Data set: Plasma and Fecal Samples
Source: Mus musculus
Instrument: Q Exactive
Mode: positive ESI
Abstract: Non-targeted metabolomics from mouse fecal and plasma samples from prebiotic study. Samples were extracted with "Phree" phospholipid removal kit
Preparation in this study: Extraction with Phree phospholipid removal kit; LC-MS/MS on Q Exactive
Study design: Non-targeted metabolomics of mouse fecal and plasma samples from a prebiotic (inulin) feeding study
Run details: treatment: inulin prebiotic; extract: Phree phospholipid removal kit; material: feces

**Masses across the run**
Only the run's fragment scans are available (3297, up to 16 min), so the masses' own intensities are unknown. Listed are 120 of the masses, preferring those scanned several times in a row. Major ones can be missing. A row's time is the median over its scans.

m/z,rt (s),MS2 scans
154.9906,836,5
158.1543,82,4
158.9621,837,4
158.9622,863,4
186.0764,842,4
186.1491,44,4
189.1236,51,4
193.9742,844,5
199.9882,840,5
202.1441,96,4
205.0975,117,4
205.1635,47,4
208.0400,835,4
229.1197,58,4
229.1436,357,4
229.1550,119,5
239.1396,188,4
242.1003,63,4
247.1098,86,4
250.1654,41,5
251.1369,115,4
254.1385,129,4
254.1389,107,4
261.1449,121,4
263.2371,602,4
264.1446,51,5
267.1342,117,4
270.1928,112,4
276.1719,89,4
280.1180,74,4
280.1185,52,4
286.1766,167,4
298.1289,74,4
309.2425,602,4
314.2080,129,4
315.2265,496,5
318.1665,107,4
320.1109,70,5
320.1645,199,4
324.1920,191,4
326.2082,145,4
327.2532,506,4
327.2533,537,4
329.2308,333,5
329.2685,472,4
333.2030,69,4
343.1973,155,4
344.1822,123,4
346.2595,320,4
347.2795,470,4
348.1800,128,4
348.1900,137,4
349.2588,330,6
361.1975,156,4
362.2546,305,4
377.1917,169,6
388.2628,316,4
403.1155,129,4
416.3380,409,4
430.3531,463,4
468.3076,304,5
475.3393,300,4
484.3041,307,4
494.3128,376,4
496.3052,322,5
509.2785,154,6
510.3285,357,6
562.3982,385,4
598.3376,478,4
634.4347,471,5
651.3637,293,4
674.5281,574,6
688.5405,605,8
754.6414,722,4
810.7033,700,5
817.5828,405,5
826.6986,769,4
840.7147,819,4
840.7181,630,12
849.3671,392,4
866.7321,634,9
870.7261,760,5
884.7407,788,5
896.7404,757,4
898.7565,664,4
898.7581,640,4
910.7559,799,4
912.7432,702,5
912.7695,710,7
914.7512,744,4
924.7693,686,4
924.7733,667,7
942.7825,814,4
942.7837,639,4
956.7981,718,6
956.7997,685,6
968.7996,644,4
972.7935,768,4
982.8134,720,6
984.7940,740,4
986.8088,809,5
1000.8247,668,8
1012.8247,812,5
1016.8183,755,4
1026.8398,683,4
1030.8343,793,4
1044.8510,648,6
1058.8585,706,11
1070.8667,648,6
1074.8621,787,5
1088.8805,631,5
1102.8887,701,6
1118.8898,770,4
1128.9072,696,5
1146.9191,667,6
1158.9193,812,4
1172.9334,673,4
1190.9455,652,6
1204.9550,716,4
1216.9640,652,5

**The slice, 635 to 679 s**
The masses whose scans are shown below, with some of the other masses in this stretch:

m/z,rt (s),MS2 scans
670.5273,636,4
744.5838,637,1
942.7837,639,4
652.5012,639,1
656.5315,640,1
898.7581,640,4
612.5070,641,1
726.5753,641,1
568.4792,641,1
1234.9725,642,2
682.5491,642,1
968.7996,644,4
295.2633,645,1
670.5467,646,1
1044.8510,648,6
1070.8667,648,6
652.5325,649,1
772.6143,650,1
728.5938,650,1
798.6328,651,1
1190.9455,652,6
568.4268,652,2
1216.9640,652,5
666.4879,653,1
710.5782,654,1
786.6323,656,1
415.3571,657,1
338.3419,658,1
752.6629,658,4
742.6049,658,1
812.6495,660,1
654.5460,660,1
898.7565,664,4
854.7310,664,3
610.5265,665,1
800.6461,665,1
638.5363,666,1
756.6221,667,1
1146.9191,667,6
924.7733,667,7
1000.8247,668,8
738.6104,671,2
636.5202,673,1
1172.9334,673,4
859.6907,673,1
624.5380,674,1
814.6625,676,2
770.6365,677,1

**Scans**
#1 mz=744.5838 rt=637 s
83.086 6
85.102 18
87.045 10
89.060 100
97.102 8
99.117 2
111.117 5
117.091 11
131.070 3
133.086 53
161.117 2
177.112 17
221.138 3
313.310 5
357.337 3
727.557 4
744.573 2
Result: C38H82NO12+; most likely C38H78O12 as [M+NH4]+. No structure assigned. Class: Organooxygen compounds.
Ranked candidates for C38H78O12 [M+NH4]+: CCCCCCCCCCCCCCCCOCCOCCOCCOCCOCCOCCOCCOCCOCCOCCOCCO 44%; other 56%
Peak assignments: 83.086: C6H11+; 85.102: C6H13+; 87.045: C4H7O2+; 89.060: C4H9O2+; 97.102: C7H13+; 111.117: C8H15+; 117.091: C6H13O2+; 133.086: C6H13O3+; 177.112: C8H17O4+; 313.310: C20H41O2+

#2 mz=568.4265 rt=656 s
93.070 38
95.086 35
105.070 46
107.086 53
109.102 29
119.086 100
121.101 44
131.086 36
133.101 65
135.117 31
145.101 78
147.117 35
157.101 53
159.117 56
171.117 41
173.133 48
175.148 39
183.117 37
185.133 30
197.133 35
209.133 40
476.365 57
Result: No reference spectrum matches. Ranked ion formulas (unconfirmed): C38H54N3O+, score 0.12. Fragments with one fitting formula: 173.133 C13H17+, 171.117 C13H15+, 159.117 C12H15+, 157.101 C12H13+, 147.117 C11H15+, 145.101 C11H13+, 135.117 C10H15+, 133.101 C10H13+, 131.086 C10H11+, 121.101 C9H13+, 119.086 C9H11+, 109.102 C8H13+, 107.086 C8H11+, 105.070 C8H9+, 95.086 C7H11+, 93.070 C7H9+.

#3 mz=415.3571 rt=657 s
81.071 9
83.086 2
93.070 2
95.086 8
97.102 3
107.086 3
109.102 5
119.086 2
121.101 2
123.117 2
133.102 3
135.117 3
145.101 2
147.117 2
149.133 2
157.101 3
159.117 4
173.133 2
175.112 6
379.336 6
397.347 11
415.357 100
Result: C28H47O2+; most likely C28H46O2 as [M+H]+. No structure assigned. Class: Steroids and steroid derivatives.
Ranked candidates for C28H46O2 [M+H]+: 7-Ketocampesterol, CC(C)C(C)CCC(C)C1CCC2C3C(=O)C=C4CC(O)CCC4(C)C3CCC12C 12%; CC(C)C(C)CCC(C)C1CCC2C3C(C=O)=C4CC(O)CCC4(C)C3CCC12C 10%; 5a-Campestan-3,6-dion, CC(C)C(C)CCC(C)C1CCC2C3CC(=O)C4CC(=O)CCC4(C)C3CCC12C 4%; CCC(CCCC1CCC2C3C(=O)C=C4CC(O)CCC4(C)C3CCC12C)C(C)C 4%; CC(CCCC(C)(C)C)C1CCC2C3C(=O)C=C4CC(O)CCC4(C)C3CCC12C 3%; other 67%
Peak assignments: 81.071: C6H9+; 83.086: C6H11+; 93.070: C7H9+; 95.086: C7H11+; 97.102: C7H13+; 107.086: C8H11+; 109.102: C8H13+; 119.086: C9H11+; 121.101: C9H13+; 123.117: C9H15+; 133.102: C10H13+; 135.117: C10H15+; 145.101: C11H13+; 147.117: C11H15+; 149.133: C11H17+; 157.101: C12H13+; 159.117: C12H15+; 173.133: C13H17+; 175.112: C12H15O+; 379.336: C28H43+ loss of 2 H2O; 397.347: C28H45O+ loss of H2O; 415.357: C28H47O2+ (precursor)

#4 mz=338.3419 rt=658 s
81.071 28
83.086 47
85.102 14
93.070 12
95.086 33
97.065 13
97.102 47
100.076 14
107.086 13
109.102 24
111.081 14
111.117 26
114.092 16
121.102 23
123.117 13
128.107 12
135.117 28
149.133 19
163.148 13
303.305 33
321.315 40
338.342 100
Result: C22H44NO+; most likely C22H43NO as [M+H]+. No structure assigned. Class: Fatty Acyls.
Peak assignments: 81.071: C6H9+; 83.086: C6H11+; 85.102: C6H13+; 93.070: C7H9+; 95.086: C7H11+; 97.065: C6H9O+; 97.102: C7H13+; 100.076: C5H10NO+; 107.086: C8H11+; 109.102: C8H13+; 111.081: C7H11O+; 111.117: C8H15+; 114.092: C6H12NO+; 121.102: C9H13+; 123.117: C9H15+; 128.107: C7H14NO+; 135.117: C10H15+; 149.133: C11H17+; 163.148: C12H19+; 303.305: C22H39+ loss of H2O + NH3; 321.315: C22H41O+ loss of NH3; 338.342: C22H44NO+ (precursor)

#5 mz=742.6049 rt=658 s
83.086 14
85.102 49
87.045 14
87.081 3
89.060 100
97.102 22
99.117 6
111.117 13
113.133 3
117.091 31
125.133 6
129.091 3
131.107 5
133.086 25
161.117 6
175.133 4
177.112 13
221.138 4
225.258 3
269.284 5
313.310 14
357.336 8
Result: C39H84NO11+; most likely C39H80O11 as [M+NH4]+. No structure assigned. Class: Organooxygen compounds.
Peak assignments: 83.086: C6H11+; 85.102: C6H13+; 87.045: C4H7O2+; 97.102: C7H13+; 99.117: C7H15+; 111.117: C8H15+; 117.091: C6H13O2+; 125.133: C9H17+; 131.107: C7H15O2+; 161.117: C8H17O3+; 269.284: C18H37O+; 313.310: C20H41O2+; 357.336: C22H45O3+

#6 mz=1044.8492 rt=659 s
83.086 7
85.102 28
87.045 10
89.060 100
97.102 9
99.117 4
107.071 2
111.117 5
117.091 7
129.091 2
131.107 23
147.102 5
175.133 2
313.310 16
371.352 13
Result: Ion formula probably C56H118NO15+.
Peak assignments: 83.086: C6H11+; 85.102: C6H13+; 87.045: C4H7O2+; 97.102: C7H13+; 111.117: C8H15+; 117.091: C6H13O2+; 131.107: C7H15O2+; 147.102: C7H15O3+; 313.310: C20H41O2+; 371.352: C23H47O3+

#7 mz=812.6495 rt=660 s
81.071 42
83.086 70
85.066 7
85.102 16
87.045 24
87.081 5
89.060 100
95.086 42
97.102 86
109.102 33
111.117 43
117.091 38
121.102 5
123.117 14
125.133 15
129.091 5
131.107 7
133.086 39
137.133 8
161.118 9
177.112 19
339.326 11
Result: Ion formula probably C43H90NO12+.
Peak assignments: 81.071: C6H9+; 83.086: C6H11+; 85.066: C5H9O+; 85.102: C6H13+; 87.045: C4H7O2+; 87.081: C5H11O+; 95.086: C7H11+; 97.102: C7H13+; 109.102: C8H13+; 111.117: C8H15+; 117.091: C6H13O2+; 121.102: C9H13+; 123.117: C9H15+; 125.133: C9H17+; 129.091: C7H13O2+; 131.107: C7H15O2+; 137.133: C10H17+; 161.118: C8H17O3+; 339.326: C22H43O2+

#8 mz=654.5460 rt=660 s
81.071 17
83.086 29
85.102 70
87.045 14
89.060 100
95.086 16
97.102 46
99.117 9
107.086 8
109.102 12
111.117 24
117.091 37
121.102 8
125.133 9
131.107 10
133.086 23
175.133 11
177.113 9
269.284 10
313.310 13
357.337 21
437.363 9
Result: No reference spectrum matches. No formula scored well. Fragments with one fitting formula: 125.133 C9H17+, 121.102 C9H13+, 117.091 C6H13O2+, 111.117 C8H15+, 109.102 C8H13+, 107.086 C8H11+, 99.117 C7H15+, 97.102 C7H13+, 95.086 C7H11+, 89.060 C4H9O2+, 87.045 C4H7O2+, 85.102 C6H13+, 83.086 C6H11+, 81.071 C6H9+.

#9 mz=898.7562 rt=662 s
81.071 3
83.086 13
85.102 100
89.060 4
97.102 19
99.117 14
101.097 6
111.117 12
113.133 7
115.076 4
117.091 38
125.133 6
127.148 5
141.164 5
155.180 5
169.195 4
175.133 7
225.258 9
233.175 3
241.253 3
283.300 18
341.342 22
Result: C49H104NO12+; most likely C49H100O12 as [M+NH4]+. No structure assigned.
Ranked candidates for C49H100O12 [M+NH4]+: CCCCCCCCCCCCCCCCOCC(C)OCC(C)OCC(C)OCC(C)OCC(C)OCC(C)OCC(C)OCC(C)OCC(C)OCC(C)OCC(C)O (in silico) 16%; other 84%
Peak assignments: 83.086: C6H11+; 85.102: C6H13+; 97.102: C7H13+; 99.117: C7H15+; 101.097: C6H13O+; 111.117: C8H15+; 113.133: C8H17+; 117.091: C6H13O2+; 125.133: C9H17+; 127.148: C9H19+; 141.164: C10H21+; 155.180: C11H23+; 175.133: C9H19O3+; 225.258: C16H33+; 283.300: C19H39O+; 341.342: C22H45O2+

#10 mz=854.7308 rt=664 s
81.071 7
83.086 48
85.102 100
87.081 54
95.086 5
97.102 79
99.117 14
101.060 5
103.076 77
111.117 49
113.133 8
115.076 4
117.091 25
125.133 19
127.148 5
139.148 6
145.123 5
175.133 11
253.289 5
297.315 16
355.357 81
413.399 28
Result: Ion formula probably C47H100NO11+.
Peak assignments: 81.071: C6H9+; 83.086: C6H11+; 85.102: C6H13+; 87.081: C5H11O+; 95.086: C7H11+; 97.102: C7H13+; 99.117: C7H15+; 101.060: C5H9O2+; 103.076: C5H11O2+; 111.117: C8H15+; 113.133: C8H17+; 115.076: C6H11O2+; 117.091: C6H13O2+; 125.133: C9H17+; 127.148: C9H19+; 139.148: C10H19+; 145.123: C8H17O2+; 175.133: C9H19O3+; 253.289: C18H37+; 297.315: C20H41O+; 355.357: C23H47O2+; 413.399: C26H53O3+

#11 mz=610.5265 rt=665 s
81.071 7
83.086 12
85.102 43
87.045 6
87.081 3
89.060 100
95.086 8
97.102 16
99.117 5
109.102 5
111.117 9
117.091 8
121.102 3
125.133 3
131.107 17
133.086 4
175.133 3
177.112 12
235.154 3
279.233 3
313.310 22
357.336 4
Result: C33H72NO8+; most likely C33H68O8 as [M+NH4]+. No structure assigned. Class: Organooxygen compounds.
Peak assignments: 81.071: C6H9+; 83.086: C6H11+; 85.102: C6H13+; 87.045: C4H7O2+; 95.086: C7H11+; 97.102: C7H13+; 99.117: C7H15+; 109.102: C8H13+; 111.117: C8H15+; 117.091: C6H13O2+; 131.107: C7H15O2+; 313.310: C20H41O2+

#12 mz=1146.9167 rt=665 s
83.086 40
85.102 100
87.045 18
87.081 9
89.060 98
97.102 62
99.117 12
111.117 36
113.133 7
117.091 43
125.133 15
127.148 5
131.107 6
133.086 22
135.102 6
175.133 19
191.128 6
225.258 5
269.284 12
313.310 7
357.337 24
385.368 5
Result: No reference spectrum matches. No formula scored well. Fragments with one fitting formula: 135.102 C6H15O3+, 125.133 C9H17+, 117.091 C6H13O2+, 113.133 C8H17+, 111.117 C8H15+, 99.117 C7H15+, 97.102 C7H13+, 89.060 C4H9O2+, 87.081 C5H11O+, 87.045 C4H7O2+, 85.102 C6H13+, 83.086 C6H11+.

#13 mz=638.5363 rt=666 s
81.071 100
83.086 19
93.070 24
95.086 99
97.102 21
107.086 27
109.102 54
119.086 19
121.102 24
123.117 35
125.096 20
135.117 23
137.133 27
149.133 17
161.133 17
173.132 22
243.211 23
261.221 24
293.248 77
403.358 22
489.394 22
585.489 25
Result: C38H72NO6+; most likely C38H68O6 as [M+NH4]+. No structure assigned.
Peak assignments: 81.071: C6H9+; 83.086: C6H11+; 93.070: C7H9+; 95.086: C7H11+; 97.102: C7H13+; 107.086: C8H11+; 109.102: C8H13+; 119.086: C9H11+; 121.102: C9H13+; 123.117: C9H15+; 125.096: C8H13O+; 135.117: C10H15+; 137.133: C10H17+; 149.133: C11H17+; 161.133: C12H17+; 173.132: C13H17+; 243.211: C18H27+; 261.221: C18H29O+; 293.248: C19H33O2+; 403.358: C27H47O2+; 585.489: C38H65O4+ loss of 2 H2O + NH3

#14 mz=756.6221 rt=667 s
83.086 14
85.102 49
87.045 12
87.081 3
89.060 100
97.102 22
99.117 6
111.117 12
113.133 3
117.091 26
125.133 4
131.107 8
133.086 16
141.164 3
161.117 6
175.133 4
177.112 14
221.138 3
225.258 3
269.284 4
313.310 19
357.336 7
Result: C40H86NO11+; most likely C40H82O11 as [M+NH4]+. No structure assigned.
Ranked candidates for C40H82O11 [M+NH4]+: CCCCCCCCCCCCCCOCCOCCOCCOCCOCCOCCOCCOCCOCCOCCOCCCCCC (in silico) 5%; CCCCCCCCCCCCCCOCC(C)OCC(C)OCC(C)OCC(C)OCC(C)OCC(C)OCCOCCOCCOCCO 5%; other 90%
Peak assignments: 83.086: C6H11+; 85.102: C6H13+; 87.045: C4H7O2+; 97.102: C7H13+; 99.117: C7H15+; 111.117: C8H15+; 117.091: C6H13O2+; 131.107: C7H15O2+; 161.117: C8H17O3+; 175.133: C9H19O3+; 269.284: C18H37O+; 313.310: C20H41O2+; 357.336: C22H45O3+

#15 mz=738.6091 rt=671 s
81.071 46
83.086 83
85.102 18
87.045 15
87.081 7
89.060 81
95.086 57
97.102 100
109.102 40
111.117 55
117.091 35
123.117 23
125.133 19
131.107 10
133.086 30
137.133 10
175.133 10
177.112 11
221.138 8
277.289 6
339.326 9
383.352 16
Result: Ion formula probably C40H84NO10+. Another ion of the same compound would help confirm this.
Peak assignments: 81.071: C6H9+; 83.086: C6H11+; 85.102: C6H13+; 87.045: C4H7O2+; 87.081: C5H11O+; 95.086: C7H11+; 97.102: C7H13+; 109.102: C8H13+; 111.117: C8H15+; 117.091: C6H13O2+; 123.117: C9H15+; 125.133: C9H17+; 131.107: C7H15O2+; 137.133: C10H17+; 175.133: C9H19O3+; 277.289: C20H37+; 339.326: C22H43O2+; 383.352: C24H47O3+

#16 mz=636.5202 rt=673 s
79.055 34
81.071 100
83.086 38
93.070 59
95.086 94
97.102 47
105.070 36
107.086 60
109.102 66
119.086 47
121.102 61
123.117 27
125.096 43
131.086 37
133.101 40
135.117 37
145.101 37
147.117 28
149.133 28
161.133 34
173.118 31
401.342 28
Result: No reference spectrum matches. Ranked ion formulas (unconfirmed): C38H70NO6+, score 0.85. If right, neutral C38H66O6, [M+NH4]+. Under C38H70NO6+: fragments: 401.342 C27H45O2+, 173.118 C9H17O3+, 161.133 C12H17+, 149.133 C11H17+, 147.117 C11H15+, 145.101 C11H13+, 135.117 C10H15+, 133.101 C10H13+, 131.086 C10H11+, 125.096 C8H13O+, 123.117 C9H15+, 121.102 C9H13+, 119.086 C9H11+, 109.102 C8H13+, 107.086 C8H11+, 105.070 C8H9+, 97.102 C7H13+, 95.086 C7H11+, 93.070 C7H9+, 83.086 C6H11+, 81.071 C6H9+, 79.055 C6H7+.

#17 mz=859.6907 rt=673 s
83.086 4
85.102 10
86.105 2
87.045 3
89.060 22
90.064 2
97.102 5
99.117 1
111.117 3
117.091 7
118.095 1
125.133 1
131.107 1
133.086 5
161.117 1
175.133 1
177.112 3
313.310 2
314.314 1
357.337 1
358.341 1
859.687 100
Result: C45H96NO13+; most likely C45H92O13 as [M+NH4]+. No structure assigned. What was isolated is the M+1 isotope of that ion.

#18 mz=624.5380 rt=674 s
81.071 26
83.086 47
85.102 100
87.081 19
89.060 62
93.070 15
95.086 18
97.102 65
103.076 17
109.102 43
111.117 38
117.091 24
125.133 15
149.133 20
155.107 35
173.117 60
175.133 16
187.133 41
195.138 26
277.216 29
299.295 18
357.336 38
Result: Ion formula probably C34H74NO8+. A better scan would help confirm this.
Peak assignments: 81.071: C6H9+; 83.086: C6H11+; 85.102: C6H13+; 87.081: C5H11O+; 93.070: C7H9+; 95.086: C7H11+; 97.102: C7H13+; 103.076: C5H11O2+; 109.102: C8H13+; 111.117: C8H15+; 117.091: C6H13O2+; 125.133: C9H17+; 149.133: C11H17+; 155.107: C9H15O2+; 173.117: C9H17O3+; 175.133: C9H19O3+; 187.133: C10H19O3+; 195.138: C12H19O2+; 277.216: C18H29O2+; 299.295: C19H39O2+

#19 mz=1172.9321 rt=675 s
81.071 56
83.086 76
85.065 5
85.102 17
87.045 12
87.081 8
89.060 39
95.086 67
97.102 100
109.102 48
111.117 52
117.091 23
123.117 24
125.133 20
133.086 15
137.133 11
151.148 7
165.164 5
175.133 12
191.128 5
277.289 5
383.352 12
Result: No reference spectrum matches. No formula scored well. Fragments with one fitting formula: 151.148 C11H19+, 137.133 C10H17+, 125.133 C9H17+, 123.117 C9H15+, 117.091 C6H13O2+, 111.117 C8H15+, 109.102 C8H13+, 97.102 C7H13+, 95.086 C7H11+, 89.060 C4H9O2+, 87.081 C5H11O+, 87.045 C4H7O2+, 85.102 C6H13+, 83.086 C6H11+, 81.071 C6H9+.

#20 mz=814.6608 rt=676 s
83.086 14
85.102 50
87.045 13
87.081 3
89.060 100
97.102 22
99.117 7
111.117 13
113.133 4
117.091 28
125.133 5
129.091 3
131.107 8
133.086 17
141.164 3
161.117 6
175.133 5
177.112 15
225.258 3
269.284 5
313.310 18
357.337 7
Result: Tentatively CCCCCCCCCCCCCCCCCCOCCOCCOCCCCCOCCOCCOCCOCCOCCOCCOCCOCCO or a related isomer (C43H88O12, [M+NH4]+).
Peak assignments: 83.086: C6H11+; 85.102: C6H13+; 87.045: C4H7O2+; 97.102: C7H13+; 99.117: C7H15+; 111.117: C8H15+; 117.091: C6H13O2+; 125.133: C9H17+; 131.107: C7H15O2+; 161.117: C8H17O3+; 175.133: C9H19O3+; 269.284: C18H37O+; 313.310: C20H41O2+; 357.337: C22H45O3+

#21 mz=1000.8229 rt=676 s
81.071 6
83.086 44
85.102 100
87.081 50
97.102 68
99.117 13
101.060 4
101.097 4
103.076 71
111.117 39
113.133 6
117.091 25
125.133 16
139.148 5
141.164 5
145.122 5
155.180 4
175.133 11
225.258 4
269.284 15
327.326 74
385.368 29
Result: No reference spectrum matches. No formula scored well. Fragments with one fitting formula: 141.164 C10H21+, 125.133 C9H17+, 117.091 C6H13O2+, 113.133 C8H17+, 111.117 C8H15+, 103.076 C5H11O2+, 99.117 C7H15+, 97.102 C7H13+, 87.081 C5H11O+, 85.102 C6H13+, 83.086 C6H11+, 81.071 C6H9+.

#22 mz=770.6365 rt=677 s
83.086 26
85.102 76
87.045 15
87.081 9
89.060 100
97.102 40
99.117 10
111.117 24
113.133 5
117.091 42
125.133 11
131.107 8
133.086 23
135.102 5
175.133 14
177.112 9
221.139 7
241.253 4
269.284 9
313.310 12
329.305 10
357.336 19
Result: Ion formula probably C41H88NO11+.
Peak assignments: 83.086: C6H11+; 85.102: C6H13+; 87.045: C4H7O2+; 87.081: C5H11O+; 97.102: C7H13+; 99.117: C7H15+; 111.117: C8H15+; 113.133: C8H17+; 117.091: C6H13O2+; 125.133: C9H17+; 131.107: C7H15O2+; 135.102: C6H15O3+; 175.133: C9H19O3+; 241.253: C16H33O+; 269.284: C18H37O+; 313.310: C20H41O2+; 329.305: C20H41O3+; 357.336: C22H45O3+

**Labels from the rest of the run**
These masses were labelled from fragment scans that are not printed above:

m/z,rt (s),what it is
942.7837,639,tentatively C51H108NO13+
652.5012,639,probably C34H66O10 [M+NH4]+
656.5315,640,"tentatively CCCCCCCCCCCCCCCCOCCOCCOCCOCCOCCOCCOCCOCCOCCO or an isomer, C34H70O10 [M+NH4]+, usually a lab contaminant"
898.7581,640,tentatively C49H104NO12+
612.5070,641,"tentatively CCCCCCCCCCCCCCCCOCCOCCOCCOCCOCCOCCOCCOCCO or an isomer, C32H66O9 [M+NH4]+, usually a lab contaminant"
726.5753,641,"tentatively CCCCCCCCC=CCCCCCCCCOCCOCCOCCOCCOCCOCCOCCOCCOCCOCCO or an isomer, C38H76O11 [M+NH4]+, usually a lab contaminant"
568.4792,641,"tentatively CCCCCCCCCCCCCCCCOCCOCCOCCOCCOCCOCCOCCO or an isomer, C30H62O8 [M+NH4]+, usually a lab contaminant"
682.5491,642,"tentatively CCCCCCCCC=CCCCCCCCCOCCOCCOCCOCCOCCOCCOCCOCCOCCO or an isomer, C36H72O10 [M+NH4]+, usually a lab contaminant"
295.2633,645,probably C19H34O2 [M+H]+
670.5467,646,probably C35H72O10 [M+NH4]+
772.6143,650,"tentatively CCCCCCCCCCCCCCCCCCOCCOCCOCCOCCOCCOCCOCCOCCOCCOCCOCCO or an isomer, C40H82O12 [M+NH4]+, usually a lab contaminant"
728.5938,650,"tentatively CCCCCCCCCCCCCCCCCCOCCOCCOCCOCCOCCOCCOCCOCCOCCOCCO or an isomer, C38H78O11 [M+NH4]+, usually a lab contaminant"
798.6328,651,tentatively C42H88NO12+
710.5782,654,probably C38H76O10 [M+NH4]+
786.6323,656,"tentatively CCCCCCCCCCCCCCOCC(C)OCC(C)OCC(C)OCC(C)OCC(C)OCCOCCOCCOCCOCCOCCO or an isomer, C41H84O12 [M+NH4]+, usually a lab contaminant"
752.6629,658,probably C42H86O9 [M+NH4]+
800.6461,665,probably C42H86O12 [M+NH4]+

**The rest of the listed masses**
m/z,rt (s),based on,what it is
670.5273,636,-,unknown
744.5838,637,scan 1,probably C38H78O12 [M+NH4]+
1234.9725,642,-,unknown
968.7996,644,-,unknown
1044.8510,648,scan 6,tentatively C56H118NO15+
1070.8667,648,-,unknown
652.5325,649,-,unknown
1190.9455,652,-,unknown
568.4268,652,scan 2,unknown
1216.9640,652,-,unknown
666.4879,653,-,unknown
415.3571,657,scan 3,probably C28H46O2 [M+H]+
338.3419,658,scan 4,probably C22H43NO [M+H]+
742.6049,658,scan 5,probably C39H80O11 [M+NH4]+
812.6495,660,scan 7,tentatively C43H90NO12+
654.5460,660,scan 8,unknown
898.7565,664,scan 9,probably C49H100O12 [M+NH4]+
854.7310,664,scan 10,tentatively C47H100NO11+
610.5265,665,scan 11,probably C33H68O8 [M+NH4]+
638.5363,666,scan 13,probably C38H68O6 [M+NH4]+
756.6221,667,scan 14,probably C40H82O11 [M+NH4]+
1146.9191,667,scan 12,unknown
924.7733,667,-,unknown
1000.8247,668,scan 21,unknown
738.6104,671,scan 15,tentatively C40H84NO10+
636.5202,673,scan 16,unknown
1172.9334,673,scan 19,unknown
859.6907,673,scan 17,perhaps an isotope peak of C45H96NO13+
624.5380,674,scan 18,tentatively C34H74NO8+
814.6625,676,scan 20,"tentatively CCCCCCCCCCCCCCCCCCOCCOCCOCCCCCOCCOCCOCCOCCOCCOCCOCCOCCO or an isomer, C43H88O12 [M+NH4]+, usually a lab contaminant"
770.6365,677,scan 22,tentatively C41H88NO11+